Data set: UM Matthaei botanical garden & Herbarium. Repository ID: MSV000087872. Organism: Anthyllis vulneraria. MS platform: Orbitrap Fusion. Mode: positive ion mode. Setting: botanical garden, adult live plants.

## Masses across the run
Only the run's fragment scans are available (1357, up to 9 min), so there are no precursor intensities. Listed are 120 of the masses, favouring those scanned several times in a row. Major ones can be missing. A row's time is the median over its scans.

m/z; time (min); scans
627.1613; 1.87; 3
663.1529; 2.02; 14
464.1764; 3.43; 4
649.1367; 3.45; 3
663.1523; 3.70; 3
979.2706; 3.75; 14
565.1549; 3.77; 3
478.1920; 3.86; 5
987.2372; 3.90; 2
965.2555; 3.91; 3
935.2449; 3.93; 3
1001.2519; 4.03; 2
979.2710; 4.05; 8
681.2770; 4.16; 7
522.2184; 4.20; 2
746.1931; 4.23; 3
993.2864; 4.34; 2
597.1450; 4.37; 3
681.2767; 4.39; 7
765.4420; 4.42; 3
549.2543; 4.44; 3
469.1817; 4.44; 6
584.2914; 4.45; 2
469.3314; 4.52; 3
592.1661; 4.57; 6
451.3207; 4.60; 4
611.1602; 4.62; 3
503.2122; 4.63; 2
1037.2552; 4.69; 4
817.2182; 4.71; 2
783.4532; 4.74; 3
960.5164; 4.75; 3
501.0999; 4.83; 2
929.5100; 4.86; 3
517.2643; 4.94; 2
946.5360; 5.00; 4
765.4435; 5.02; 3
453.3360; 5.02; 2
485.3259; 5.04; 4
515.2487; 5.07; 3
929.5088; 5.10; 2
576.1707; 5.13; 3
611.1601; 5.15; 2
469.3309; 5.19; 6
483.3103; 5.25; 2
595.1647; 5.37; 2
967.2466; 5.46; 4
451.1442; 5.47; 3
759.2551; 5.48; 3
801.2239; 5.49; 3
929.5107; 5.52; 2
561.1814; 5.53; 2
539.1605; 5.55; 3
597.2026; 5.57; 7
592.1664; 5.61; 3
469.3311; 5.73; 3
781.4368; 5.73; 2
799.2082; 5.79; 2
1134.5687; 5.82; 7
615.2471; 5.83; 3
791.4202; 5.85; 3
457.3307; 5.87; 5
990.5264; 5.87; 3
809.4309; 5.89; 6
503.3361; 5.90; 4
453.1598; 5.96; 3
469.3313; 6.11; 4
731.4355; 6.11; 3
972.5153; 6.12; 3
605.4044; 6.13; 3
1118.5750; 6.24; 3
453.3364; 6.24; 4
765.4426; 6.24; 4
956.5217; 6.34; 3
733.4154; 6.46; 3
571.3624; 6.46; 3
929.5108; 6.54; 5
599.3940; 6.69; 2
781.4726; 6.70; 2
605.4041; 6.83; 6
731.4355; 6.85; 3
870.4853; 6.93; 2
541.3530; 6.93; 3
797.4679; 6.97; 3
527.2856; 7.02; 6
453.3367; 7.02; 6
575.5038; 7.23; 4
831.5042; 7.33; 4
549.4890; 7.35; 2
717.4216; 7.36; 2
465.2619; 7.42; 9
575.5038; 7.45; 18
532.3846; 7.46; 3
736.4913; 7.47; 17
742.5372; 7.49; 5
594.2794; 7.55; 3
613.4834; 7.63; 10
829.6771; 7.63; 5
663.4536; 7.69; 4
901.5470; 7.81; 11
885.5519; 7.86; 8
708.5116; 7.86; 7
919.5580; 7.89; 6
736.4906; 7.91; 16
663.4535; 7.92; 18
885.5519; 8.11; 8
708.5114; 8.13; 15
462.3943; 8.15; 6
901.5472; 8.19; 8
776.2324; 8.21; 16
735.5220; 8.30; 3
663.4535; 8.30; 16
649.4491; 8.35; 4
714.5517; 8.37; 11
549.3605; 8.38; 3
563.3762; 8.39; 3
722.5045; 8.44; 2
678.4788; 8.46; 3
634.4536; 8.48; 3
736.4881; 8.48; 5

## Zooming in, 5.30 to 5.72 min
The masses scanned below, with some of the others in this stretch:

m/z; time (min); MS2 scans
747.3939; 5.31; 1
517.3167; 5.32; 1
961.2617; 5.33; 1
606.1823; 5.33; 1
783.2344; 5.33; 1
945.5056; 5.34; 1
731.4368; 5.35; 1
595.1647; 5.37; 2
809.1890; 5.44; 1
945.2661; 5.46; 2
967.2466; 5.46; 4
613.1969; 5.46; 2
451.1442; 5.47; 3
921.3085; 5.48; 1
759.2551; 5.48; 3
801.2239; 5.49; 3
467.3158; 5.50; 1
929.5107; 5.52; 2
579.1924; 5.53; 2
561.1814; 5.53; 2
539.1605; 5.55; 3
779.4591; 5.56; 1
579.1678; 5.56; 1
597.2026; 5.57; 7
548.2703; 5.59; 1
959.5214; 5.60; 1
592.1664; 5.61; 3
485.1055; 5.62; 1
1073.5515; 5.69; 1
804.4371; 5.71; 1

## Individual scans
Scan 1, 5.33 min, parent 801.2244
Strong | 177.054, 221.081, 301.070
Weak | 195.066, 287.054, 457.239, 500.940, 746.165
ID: Ion formula probably C38H41O19+. Confidence 0.73.
Peak formulas, by exact mass: 177.054 = C10H9O3+; 195.066 = C10H11O4+; 221.081 = C12H13O4+; 287.054 = C15H11O6+; 301.070 = C16H13O6+
Ranked candidates for C38H40O19 [M+H]+: COc1cc(C=CC(=O)OCC2OC(OC3C(Oc4c(-c5ccc(O)c(O)c5)oc5cc(C)cc(O)c5c4=O)OC(CO)C(O)C3O)C(O)C(O)C2O)ccc1O (19%); none of these (81%)

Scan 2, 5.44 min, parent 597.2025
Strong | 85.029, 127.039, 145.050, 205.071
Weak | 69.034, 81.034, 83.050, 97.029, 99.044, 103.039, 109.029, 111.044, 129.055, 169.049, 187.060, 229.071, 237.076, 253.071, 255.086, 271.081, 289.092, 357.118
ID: The ion is C24H37O17+. Confidence 0.97.
Peak formulas, by exact mass: 69.034 = C4H5O+; 81.034 = C5H5O+; 83.050 = C5H7O+; 85.029 = C4H5O2+; 97.029 = C5H5O2+; 99.044 = C5H7O2+; 103.039 = C4H7O3+; 109.029 = C6H5O2+; 111.044 = C6H7O2+; 127.039 = C6H7O3+; 129.055 = C6H9O3+; 169.049 = C8H9O4+; 187.060 = C8H11O5+; 205.071 = C8H13O6+; 229.071 = C10H13O6+; 237.076 = C12H13O5+; 253.071 = C12H13O6+; 255.086 = C12H15O6+; 271.081 = C12H15O7+; 289.092 = C12H17O8+; 357.118 = C16H21O9+

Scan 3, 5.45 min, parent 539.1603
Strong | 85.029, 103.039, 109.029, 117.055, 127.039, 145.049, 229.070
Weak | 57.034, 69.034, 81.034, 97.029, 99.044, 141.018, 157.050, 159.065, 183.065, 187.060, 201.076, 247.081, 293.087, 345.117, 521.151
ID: The ion is C21H31O16+. Confidence 0.97.
Peak formulas, by exact mass: 57.034 = C3H5O+; 69.034 = C4H5O+; 81.034 = C5H5O+; 85.029 = C4H5O2+; 97.029 = C5H5O2+; 99.044 = C5H7O2+; 103.039 = C4H7O3+; 109.029 = C6H5O2+; 117.055 = C5H9O3+; 127.039 = C6H7O3+; 141.018 = C6H5O4+; 157.050 = C7H9O4+; 159.065 = C7H11O4+; 183.065 = C9H11O4+; 187.060 = C8H11O5+; 201.076 = C9H13O5+; 229.070 = C10H13O6+; 247.081 = C10H15O7+; 293.087 = C11H17O9+; 345.117 = C15H21O9+; 521.151 = C21H29O15+

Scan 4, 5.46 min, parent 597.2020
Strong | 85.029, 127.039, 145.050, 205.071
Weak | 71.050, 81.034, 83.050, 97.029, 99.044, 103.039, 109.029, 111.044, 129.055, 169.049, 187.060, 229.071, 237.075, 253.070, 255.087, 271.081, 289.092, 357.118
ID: The ion is C24H37O17+. Confidence 0.97.
Peak formulas, by exact mass: 71.050 = C4H7O+; 81.034 = C5H5O+; 83.050 = C5H7O+; 85.029 = C4H5O2+; 97.029 = C5H5O2+; 99.044 = C5H7O2+; 103.039 = C4H7O3+; 109.029 = C6H5O2+; 111.044 = C6H7O2+; 127.039 = C6H7O3+; 129.055 = C6H9O3+; 169.049 = C8H9O4+; 187.060 = C8H11O5+; 205.071 = C8H13O6+; 229.071 = C10H13O6+; 237.075 = C12H13O5+; 253.070 = C12H13O6+; 255.087 = C12H15O6+; 271.081 = C12H15O7+; 289.092 = C12H17O8+; 357.118 = C16H21O9+

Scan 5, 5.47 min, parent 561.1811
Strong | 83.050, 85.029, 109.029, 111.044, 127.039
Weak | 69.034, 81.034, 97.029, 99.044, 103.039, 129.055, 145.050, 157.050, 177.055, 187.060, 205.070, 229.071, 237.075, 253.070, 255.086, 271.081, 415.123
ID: The ion is C24H33O15+. Confidence 0.95.
Peak formulas, by exact mass: 69.034 = C4H5O+; 81.034 = C5H5O+; 83.050 = C5H7O+; 85.029 = C4H5O2+; 97.029 = C5H5O2+; 99.044 = C5H7O2+; 103.039 = C4H7O3+; 109.029 = C6H5O2+; 111.044 = C6H7O2+; 127.039 = C6H7O3+; 129.055 = C6H9O3+; 157.050 = C7H9O4+; 187.060 = C8H11O5+; 205.070 = C8H13O6+; 229.071 = C10H13O6+; 237.075 = C12H13O5+; 253.070 = C12H13O6+; 255.086 = C12H15O6+; 271.081 = C12H15O7+; 415.123 = C18H23O11+

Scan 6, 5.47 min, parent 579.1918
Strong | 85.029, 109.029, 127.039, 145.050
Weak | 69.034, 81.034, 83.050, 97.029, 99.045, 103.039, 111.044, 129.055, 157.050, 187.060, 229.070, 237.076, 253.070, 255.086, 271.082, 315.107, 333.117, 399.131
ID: The ion is C24H35O16+. Confidence 0.98.
Peak formulas, by exact mass: 69.034 = C4H5O+; 81.034 = C5H5O+; 83.050 = C5H7O+; 85.029 = C4H5O2+; 97.029 = C5H5O2+; 99.045 = C5H7O2+; 103.039 = C4H7O3+; 109.029 = C6H5O2+; 111.044 = C6H7O2+; 127.039 = C6H7O3+; 129.055 = C6H9O3+; 157.050 = C7H9O4+; 187.060 = C8H11O5+; 229.070 = C10H13O6+; 237.076 = C12H13O5+; 255.086 = C12H15O6+; 271.082 = C12H15O7+; 315.107 = C14H19O8+; 399.131 = C18H23O10+

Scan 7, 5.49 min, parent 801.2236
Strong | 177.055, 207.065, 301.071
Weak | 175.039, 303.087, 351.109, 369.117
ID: The ion is C38H41O19+. Confidence 0.99.
Peak formulas, by exact mass: 175.039 = C10H7O3+; 177.055 = C10H9O3+; 207.065 = C11H11O4+; 301.071 = C16H13O6+; 351.109 = C17H19O8+

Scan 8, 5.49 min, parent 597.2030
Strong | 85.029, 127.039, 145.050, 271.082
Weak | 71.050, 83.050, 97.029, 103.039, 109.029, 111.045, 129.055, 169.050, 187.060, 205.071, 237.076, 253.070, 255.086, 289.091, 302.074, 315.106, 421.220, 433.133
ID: The ion is C24H37O17+. Confidence 0.97.
Peak formulas, by exact mass: 71.050 = C4H7O+; 83.050 = C5H7O+; 85.029 = C4H5O2+; 97.029 = C5H5O2+; 103.039 = C4H7O3+; 109.029 = C6H5O2+; 111.045 = C6H7O2+; 127.039 = C6H7O3+; 129.055 = C6H9O3+; 169.050 = C8H9O4+; 187.060 = C8H11O5+; 205.071 = C8H13O6+; 237.076 = C12H13O5+; 255.086 = C12H15O6+; 271.082 = C12H15O7+; 289.091 = C12H17O8+

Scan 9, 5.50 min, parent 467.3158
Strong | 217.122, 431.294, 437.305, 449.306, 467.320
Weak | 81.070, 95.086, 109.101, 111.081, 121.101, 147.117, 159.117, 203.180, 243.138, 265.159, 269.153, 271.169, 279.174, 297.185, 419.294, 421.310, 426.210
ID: The ion is C30H43O4+. Confidence 1.00.
Peak formulas, by exact mass: 81.070 = C6H9+; 95.086 = C7H11+; 109.101 = C8H13+; 111.081 = C7H11O+; 121.101 = C9H13+; 147.117 = C11H15+; 159.117 = C12H15+; 203.180 = C15H23+; 217.122 = C14H17O2+; 243.138 = C16H19O2+; 265.159 = C19H21O+; 269.153 = C18H21O2+; 271.169 = C18H23O2+; 279.174 = C20H23O+; 297.185 = C20H25O2+; 419.294 = C29H39O2+; 421.310 = C29H41O2+; 431.294 = C30H39O2+; 437.305 = C29H41O3+; 449.306 = C30H41O3+; 467.320 = precursor

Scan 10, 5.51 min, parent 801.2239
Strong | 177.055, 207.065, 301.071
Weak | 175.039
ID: The ion is C38H41O19+. Confidence 0.99.
Peak formulas, by exact mass: 175.039 = C10H7O3+; 177.055 = C10H9O3+; 207.065 = C11H11O4+; 301.071 = C16H13O6+

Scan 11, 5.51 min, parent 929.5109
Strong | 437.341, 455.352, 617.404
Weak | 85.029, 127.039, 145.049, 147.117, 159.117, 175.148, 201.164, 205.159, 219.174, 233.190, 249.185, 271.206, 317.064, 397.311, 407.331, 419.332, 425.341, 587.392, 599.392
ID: Ion C47H77O18+, likely [M+H]+ of C47H76O18; structure open. Confidence 0.84.
Peak formulas, by exact mass: 85.029 = C4H5O2+; 127.039 = C6H7O3+; 147.117 = C11H15+; 159.117 = C12H15+; 175.148 = C13H19+; 201.164 = C15H21+; 205.159 = C14H21O+; 219.174 = C15H23O+; 233.190 = C16H25O+; 249.185 = C16H25O2+; 271.206 = C19H27O+; 397.311 = C27H41O2+; 407.331 = C29H43O+; 419.332 = C30H43O+; 425.341 = C29H45O2+; 437.341 = C30H45O2+; 455.352 = C30H47O3+; 617.404 = C36H57O8+

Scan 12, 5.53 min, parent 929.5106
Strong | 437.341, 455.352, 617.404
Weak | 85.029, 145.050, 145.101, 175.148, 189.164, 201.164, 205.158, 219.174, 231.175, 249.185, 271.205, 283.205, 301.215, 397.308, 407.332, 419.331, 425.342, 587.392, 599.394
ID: Ion C47H77O18+, likely [M+H]+ of C47H76O18; structure open. Confidence 0.85. Likely class: Prenol lipids.
Peak formulas, by exact mass: 85.029 = C4H5O2+; 201.164 = C15H21+; 205.158 = C14H21O+; 219.174 = C15H23O+; 231.175 = C16H23O+; 249.185 = C16H25O2+; 271.205 = C19H27O+; 301.215 = C20H29O2+; 407.332 = C29H43O+; 419.331 = C30H43O+; 425.342 = C29H45O2+; 437.341 = C30H45O2+; 455.352 = C30H47O3+; 599.394 = C36H55O7+; 617.404 = C36H57O8+

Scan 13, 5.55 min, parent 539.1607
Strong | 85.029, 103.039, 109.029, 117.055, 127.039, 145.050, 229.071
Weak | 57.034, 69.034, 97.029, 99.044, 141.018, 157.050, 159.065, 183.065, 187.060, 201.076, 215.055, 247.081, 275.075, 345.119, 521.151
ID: The ion is C21H31O16+. Confidence 0.97.
Peak formulas, by exact mass: 57.034 = C3H5O+; 69.034 = C4H5O+; 85.029 = C4H5O2+; 97.029 = C5H5O2+; 99.044 = C5H7O2+; 103.039 = C4H7O3+; 109.029 = C6H5O2+; 117.055 = C5H9O3+; 127.039 = C6H7O3+; 141.018 = C6H5O4+; 157.050 = C7H9O4+; 159.065 = C7H11O4+; 183.065 = C9H11O4+; 187.060 = C8H11O5+; 201.076 = C9H13O5+; 215.055 = C9H11O6+; 229.071 = C10H13O6+; 247.081 = C10H15O7+; 345.119 = C15H21O9+; 521.151 = C21H29O15+

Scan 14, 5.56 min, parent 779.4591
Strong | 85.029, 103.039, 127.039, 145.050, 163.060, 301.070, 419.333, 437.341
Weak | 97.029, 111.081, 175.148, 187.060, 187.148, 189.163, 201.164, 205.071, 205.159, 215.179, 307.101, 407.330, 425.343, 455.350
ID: Ion formula probably C42H67O13+. Confidence 0.79.
Peak formulas, by exact mass: 85.029 = C4H5O2+; 97.029 = C5H5O2+; 103.039 = C4H7O3+; 111.081 = C7H11O+; 127.039 = C6H7O3+; 163.060 = C6H11O5+; 175.148 = C13H19+; 187.060 = C8H11O5+; 187.148 = C14H19+; 189.163 = C14H21+; 201.164 = C15H21+; 205.071 = C8H13O6+; 205.159 = C14H21O+; 215.179 = C16H23+; 301.070 = C16H13O6+; 419.333 = C30H43O+; 425.343 = C29H45O2+; 437.341 = C30H45O2+

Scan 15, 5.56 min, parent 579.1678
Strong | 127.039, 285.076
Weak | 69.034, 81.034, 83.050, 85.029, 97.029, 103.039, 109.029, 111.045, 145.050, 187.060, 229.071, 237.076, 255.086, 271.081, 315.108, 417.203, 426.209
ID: Small ions: 111.045 C6H7O2+, 109.029 C6H5O2+, 103.039 C4H7O3+, 85.029 C4H5O2+. Tentative formulas, best first: C20H36O17P+ 0.26. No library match.

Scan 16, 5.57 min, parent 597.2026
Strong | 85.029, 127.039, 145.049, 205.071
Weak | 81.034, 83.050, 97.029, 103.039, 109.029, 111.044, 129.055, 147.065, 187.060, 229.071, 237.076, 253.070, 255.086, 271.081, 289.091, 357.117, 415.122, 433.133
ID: The ion is C24H37O17+. Confidence 0.97.
Peak formulas, by exact mass: 81.034 = C5H5O+; 83.050 = C5H7O+; 85.029 = C4H5O2+; 97.029 = C5H5O2+; 103.039 = C4H7O3+; 109.029 = C6H5O2+; 111.044 = C6H7O2+; 127.039 = C6H7O3+; 129.055 = C6H9O3+; 147.065 = C6H11O4+; 187.060 = C8H11O5+; 205.071 = C8H13O6+; 229.071 = C10H13O6+; 237.076 = C12H13O5+; 255.086 = C12H15O6+; 271.081 = C12H15O7+; 289.091 = C12H17O8+; 357.117 = C16H21O9+; 415.122 = C18H23O11+; 433.133 = C18H25O12+

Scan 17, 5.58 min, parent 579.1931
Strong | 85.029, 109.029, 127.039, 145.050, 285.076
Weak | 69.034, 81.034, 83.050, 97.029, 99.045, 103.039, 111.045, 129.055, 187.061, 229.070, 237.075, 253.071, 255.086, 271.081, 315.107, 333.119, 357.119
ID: The ion is C24H35O16+. Confidence 0.98.
Peak formulas, by exact mass: 69.034 = C4H5O+; 81.034 = C5H5O+; 83.050 = C5H7O+; 85.029 = C4H5O2+; 97.029 = C5H5O2+; 99.045 = C5H7O2+; 103.039 = C4H7O3+; 109.029 = C6H5O2+; 111.045 = C6H7O2+; 127.039 = C6H7O3+; 129.055 = C6H9O3+; 187.061 = C8H11O5+; 229.070 = C10H13O6+; 237.075 = C12H13O5+; 253.071 = C12H13O6+; 255.086 = C12H15O6+; 271.081 = C12H15O7+; 285.076 = C16H13O5+; 315.107 = C14H19O8+; 333.119 = C14H21O9+; 357.119 = C16H21O9+

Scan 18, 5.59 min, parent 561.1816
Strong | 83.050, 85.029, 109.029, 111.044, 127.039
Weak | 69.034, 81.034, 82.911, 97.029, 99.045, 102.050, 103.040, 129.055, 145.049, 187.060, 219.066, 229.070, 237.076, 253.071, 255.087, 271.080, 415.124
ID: The ion is C24H33O15+. Confidence 0.95.
Peak formulas, by exact mass: 69.034 = C4H5O+; 81.034 = C5H5O+; 83.050 = C5H7O+; 85.029 = C4H5O2+; 97.029 = C5H5O2+; 99.045 = C5H7O2+; 103.040 = C4H7O3+; 109.029 = C6H5O2+; 111.044 = C6H7O2+; 127.039 = C6H7O3+; 129.055 = C6H9O3+; 187.060 = C8H11O5+; 219.066 = C12H11O4+; 229.070 = C10H13O6+; 237.076 = C12H13O5+; 253.071 = C12H13O6+; 255.087 = C12H15O6+; 415.124 = C18H23O11+

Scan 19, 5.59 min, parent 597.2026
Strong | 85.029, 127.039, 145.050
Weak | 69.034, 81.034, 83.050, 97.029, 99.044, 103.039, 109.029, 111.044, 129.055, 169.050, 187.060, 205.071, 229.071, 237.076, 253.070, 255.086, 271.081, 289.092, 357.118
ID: The ion is C24H37O17+. Confidence 0.97.
Peak formulas, by exact mass: 69.034 = C4H5O+; 81.034 = C5H5O+; 83.050 = C5H7O+; 85.029 = C4H5O2+; 97.029 = C5H5O2+; 99.044 = C5H7O2+; 103.039 = C4H7O3+; 109.029 = C6H5O2+; 111.044 = C6H7O2+; 127.039 = C6H7O3+; 129.055 = C6H9O3+; 169.050 = C8H9O4+; 187.060 = C8H11O5+; 205.071 = C8H13O6+; 229.071 = C10H13O6+; 237.076 = C12H13O5+; 253.070 = C12H13O6+; 255.086 = C12H15O6+; 271.081 = C12H15O7+; 289.092 = C12H17O8+; 357.118 = C16H21O9+

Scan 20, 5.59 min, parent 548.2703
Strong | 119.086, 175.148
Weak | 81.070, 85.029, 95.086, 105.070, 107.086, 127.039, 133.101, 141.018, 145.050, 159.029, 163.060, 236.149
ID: Ion C25H42NO12+, likely [M+NH4]+ of C25H38O12; structure open. Confidence 0.99.
Peak formulas, by exact mass: 85.029 = C4H5O2+; 95.086 = C7H11+; 105.070 = C8H9+; 107.086 = C8H11+; 119.086 = C9H11+; 127.039 = C6H7O3+; 133.101 = C10H13+; 141.018 = C6H5O4+; 159.029 = C6H7O5+; 163.060 = C6H11O5+; 175.148 = C13H19+

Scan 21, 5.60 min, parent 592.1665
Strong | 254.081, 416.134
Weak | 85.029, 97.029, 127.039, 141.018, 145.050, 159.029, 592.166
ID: Ion formula probably C27H30NO14+. Confidence 0.73.
Peak formulas, by exact mass: 85.029 = C4H5O2+; 127.039 = C6H7O3+; 141.018 = C6H5O4+; 254.081 = C15H12NO3+; 416.134 = C21H22NO8+; 592.166 = precursor

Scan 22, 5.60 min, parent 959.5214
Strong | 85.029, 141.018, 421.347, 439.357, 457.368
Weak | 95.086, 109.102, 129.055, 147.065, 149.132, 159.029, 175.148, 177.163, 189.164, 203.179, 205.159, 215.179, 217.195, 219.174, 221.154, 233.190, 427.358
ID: Ion C48H79O19+, likely [M+H]+ of C48H78O19; structure open. Confidence 0.99.
Peak formulas, by exact mass: 85.029 = C4H5O2+; 95.086 = C7H11+; 109.102 = C8H13+; 129.055 = C6H9O3+; 141.018 = C6H5O4+; 147.065 = C6H11O4+; 149.132 = C11H17+; 159.029 = C6H7O5+; 175.148 = C13H19+; 177.163 = C13H21+; 189.164 = C14H21+; 203.179 = C15H23+; 205.159 = C14H21O+; 215.179 = C16H23+; 217.195 = C16H25+; 219.174 = C15H23O+; 221.154 = C14H21O2+; 233.190 = C16H25O+; 421.347 = C30H45O+; 427.358 = C29H47O2+; 439.357 = C30H47O2+; 457.368 = C30H49O3+
Ranked candidates for C48H78O19 [M+H]+: CC1OC(OC2C(OC3C(OC4CCC5(C)C(CCC6(C)C5CC=C5C7CC(C)(CO)CC(O)C7(C)CCC56C)C4(C)CO)OC(C(=O)O)C(O)C3O)OC(CO)C(O)C2O)C(O)C(O)C1O (20%); soyasaponin A3, CC1OC(OC2C(OC3C(OC4CCC5(C)C(CCC6(C)C5CC=C5C7CC(C)(C)C(O)C(O)C7(C)CCC56C)C4(C)CO)OC(C(=O)O)C(O)C3O)OC(CO)C(O)C2O)C(O)C(O)C1O (10%); none of these (70%)

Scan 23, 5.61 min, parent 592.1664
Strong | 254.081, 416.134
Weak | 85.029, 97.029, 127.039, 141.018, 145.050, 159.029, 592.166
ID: Ion formula probably C27H30NO14+. Confidence 0.73.
Peak formulas, by exact mass: 85.029 = C4H5O2+; 127.039 = C6H7O3+; 141.018 = C6H5O4+; 159.029 = C6H7O5+; 254.081 = C15H12NO3+; 416.134 = C21H22NO8+; 592.166 = precursor

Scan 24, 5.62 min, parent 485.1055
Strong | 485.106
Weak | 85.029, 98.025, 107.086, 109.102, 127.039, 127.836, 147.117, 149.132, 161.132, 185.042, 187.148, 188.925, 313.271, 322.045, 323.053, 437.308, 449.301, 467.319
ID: Ion C22H22NaO11+, likely [M+Na]+ of C22H22O11; structure open. Confidence 0.74.
Peak formulas, by exact mass: 85.029 = C4H5O2+; 107.086 = C8H11+; 109.102 = C8H13+; 127.039 = C6H7O3+; 147.117 = C11H15+; 149.132 = C11H17+; 185.042 = C6H10NaO5+; 187.148 = C14H19+; 322.045 = C16H11NaO6+•; 323.053 = C16H12NaO6+; 485.106 = precursor
Ranked candidates for C22H22O11 [M+Na]+: COc1cc(O)c2c(=O)c(OC3OC(CO)C(O)C(O)C3O)c(-c3ccc(O)cc3)oc2c1 (13%); COc1oc2cc(OC3OC(CO)C(O)C(O)C3O)cc(O)c2c(=O)c1-c1ccc(O)cc1 (9%); 6-C-Methylkaempferol 3-glucoside, Cc1c(O)cc2oc(-c3ccc(O)cc3)c(OC3OC(CO)C(O)C(O)C3O)c(=O)c2c1O (8%); COc1cc(O)c2c(=O)cc(-c3cccc(OC4OC(CO)C(O)C(O)C4O)c3O)oc2c1 (3%); none of these (67%)

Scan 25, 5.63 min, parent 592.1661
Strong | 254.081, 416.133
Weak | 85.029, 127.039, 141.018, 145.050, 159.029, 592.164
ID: Ion formula probably C27H30NO14+. Confidence 0.73.
Peak formulas, by exact mass: 85.029 = C4H5O2+; 141.018 = C6H5O4+; 159.029 = C6H7O5+; 254.081 = C15H12NO3+; 416.133 = C21H22NO8+; 592.164 = precursor

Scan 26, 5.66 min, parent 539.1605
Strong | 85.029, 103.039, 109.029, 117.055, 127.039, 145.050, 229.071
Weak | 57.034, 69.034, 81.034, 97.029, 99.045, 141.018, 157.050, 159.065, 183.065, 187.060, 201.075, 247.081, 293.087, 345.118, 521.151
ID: The ion is C21H31O16+. Confidence 0.97.
Peak formulas, by exact mass: 57.034 = C3H5O+; 69.034 = C4H5O+; 81.034 = C5H5O+; 85.029 = C4H5O2+; 97.029 = C5H5O2+; 99.045 = C5H7O2+; 103.039 = C4H7O3+; 109.029 = C6H5O2+; 117.055 = C5H9O3+; 127.039 = C6H7O3+; 141.018 = C6H5O4+; 157.050 = C7H9O4+; 159.065 = C7H11O4+; 183.065 = C9H11O4+; 187.060 = C8H11O5+; 201.075 = C9H13O5+; 229.071 = C10H13O6+; 247.081 = C10H15O7+; 293.087 = C11H17O9+; 345.118 = C15H21O9+; 521.151 = C21H29O15+

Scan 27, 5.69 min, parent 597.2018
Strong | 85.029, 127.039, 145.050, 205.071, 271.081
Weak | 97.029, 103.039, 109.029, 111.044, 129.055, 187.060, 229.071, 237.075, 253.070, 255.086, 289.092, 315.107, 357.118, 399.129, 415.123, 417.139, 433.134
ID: The ion is C24H37O17+. Confidence 0.97.
Peak formulas, by exact mass: 85.029 = C4H5O2+; 97.029 = C5H5O2+; 103.039 = C4H7O3+; 109.029 = C6H5O2+; 111.044 = C6H7O2+; 127.039 = C6H7O3+; 129.055 = C6H9O3+; 187.060 = C8H11O5+; 205.071 = C8H13O6+; 229.071 = C10H13O6+; 237.075 = C12H13O5+; 253.070 = C12H13O6+; 255.086 = C12H15O6+; 271.081 = C12H15O7+; 289.092 = C12H17O8+; 315.107 = C14H19O8+; 357.118 = C16H21O9+; 399.129 = C18H23O10+; 415.123 = C18H23O11+; 417.139 = C18H25O11+; 433.134 = C18H25O12+

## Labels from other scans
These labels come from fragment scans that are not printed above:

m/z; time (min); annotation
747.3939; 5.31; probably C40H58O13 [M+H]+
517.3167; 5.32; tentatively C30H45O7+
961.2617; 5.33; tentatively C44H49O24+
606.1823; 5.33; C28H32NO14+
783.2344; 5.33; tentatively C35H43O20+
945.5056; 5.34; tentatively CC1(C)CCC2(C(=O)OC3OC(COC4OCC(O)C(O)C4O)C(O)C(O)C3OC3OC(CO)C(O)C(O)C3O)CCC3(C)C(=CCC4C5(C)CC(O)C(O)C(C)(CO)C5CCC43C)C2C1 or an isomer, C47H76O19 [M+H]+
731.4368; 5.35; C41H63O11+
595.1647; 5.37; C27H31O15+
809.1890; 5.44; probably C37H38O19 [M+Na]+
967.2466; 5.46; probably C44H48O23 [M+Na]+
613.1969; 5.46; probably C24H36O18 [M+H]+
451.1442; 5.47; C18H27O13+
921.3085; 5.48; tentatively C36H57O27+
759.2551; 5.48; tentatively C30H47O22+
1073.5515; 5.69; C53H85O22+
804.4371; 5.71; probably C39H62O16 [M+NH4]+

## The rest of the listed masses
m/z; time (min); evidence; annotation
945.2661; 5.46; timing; probably [M+H]+ of the molecule that gives 967.2466 (C44H48O23)
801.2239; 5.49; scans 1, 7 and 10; tentatively C38H41O19+
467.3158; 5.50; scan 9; C30H43O4+
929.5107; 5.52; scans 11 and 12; probably C47H76O18 [M+H]+
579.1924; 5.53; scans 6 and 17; C24H35O16+
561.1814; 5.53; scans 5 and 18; C24H33O15+
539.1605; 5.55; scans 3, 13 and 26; C21H31O16+
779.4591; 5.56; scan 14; tentatively C42H67O13+
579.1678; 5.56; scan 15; unknown
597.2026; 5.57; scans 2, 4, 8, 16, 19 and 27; C24H37O17+
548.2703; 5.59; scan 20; probably C25H38O12 [M+NH4]+
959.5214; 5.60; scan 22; probably C48H78O19 [M+H]+
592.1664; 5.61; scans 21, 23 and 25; tentatively C27H30NO14+
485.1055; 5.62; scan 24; probably C22H22O11 [M+Na]+

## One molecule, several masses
- At 5.46 min, 2 masses probably come from one molecule, C44H48O23: 967.2466 [M+Na]+ and 945.2661 [M+H]+.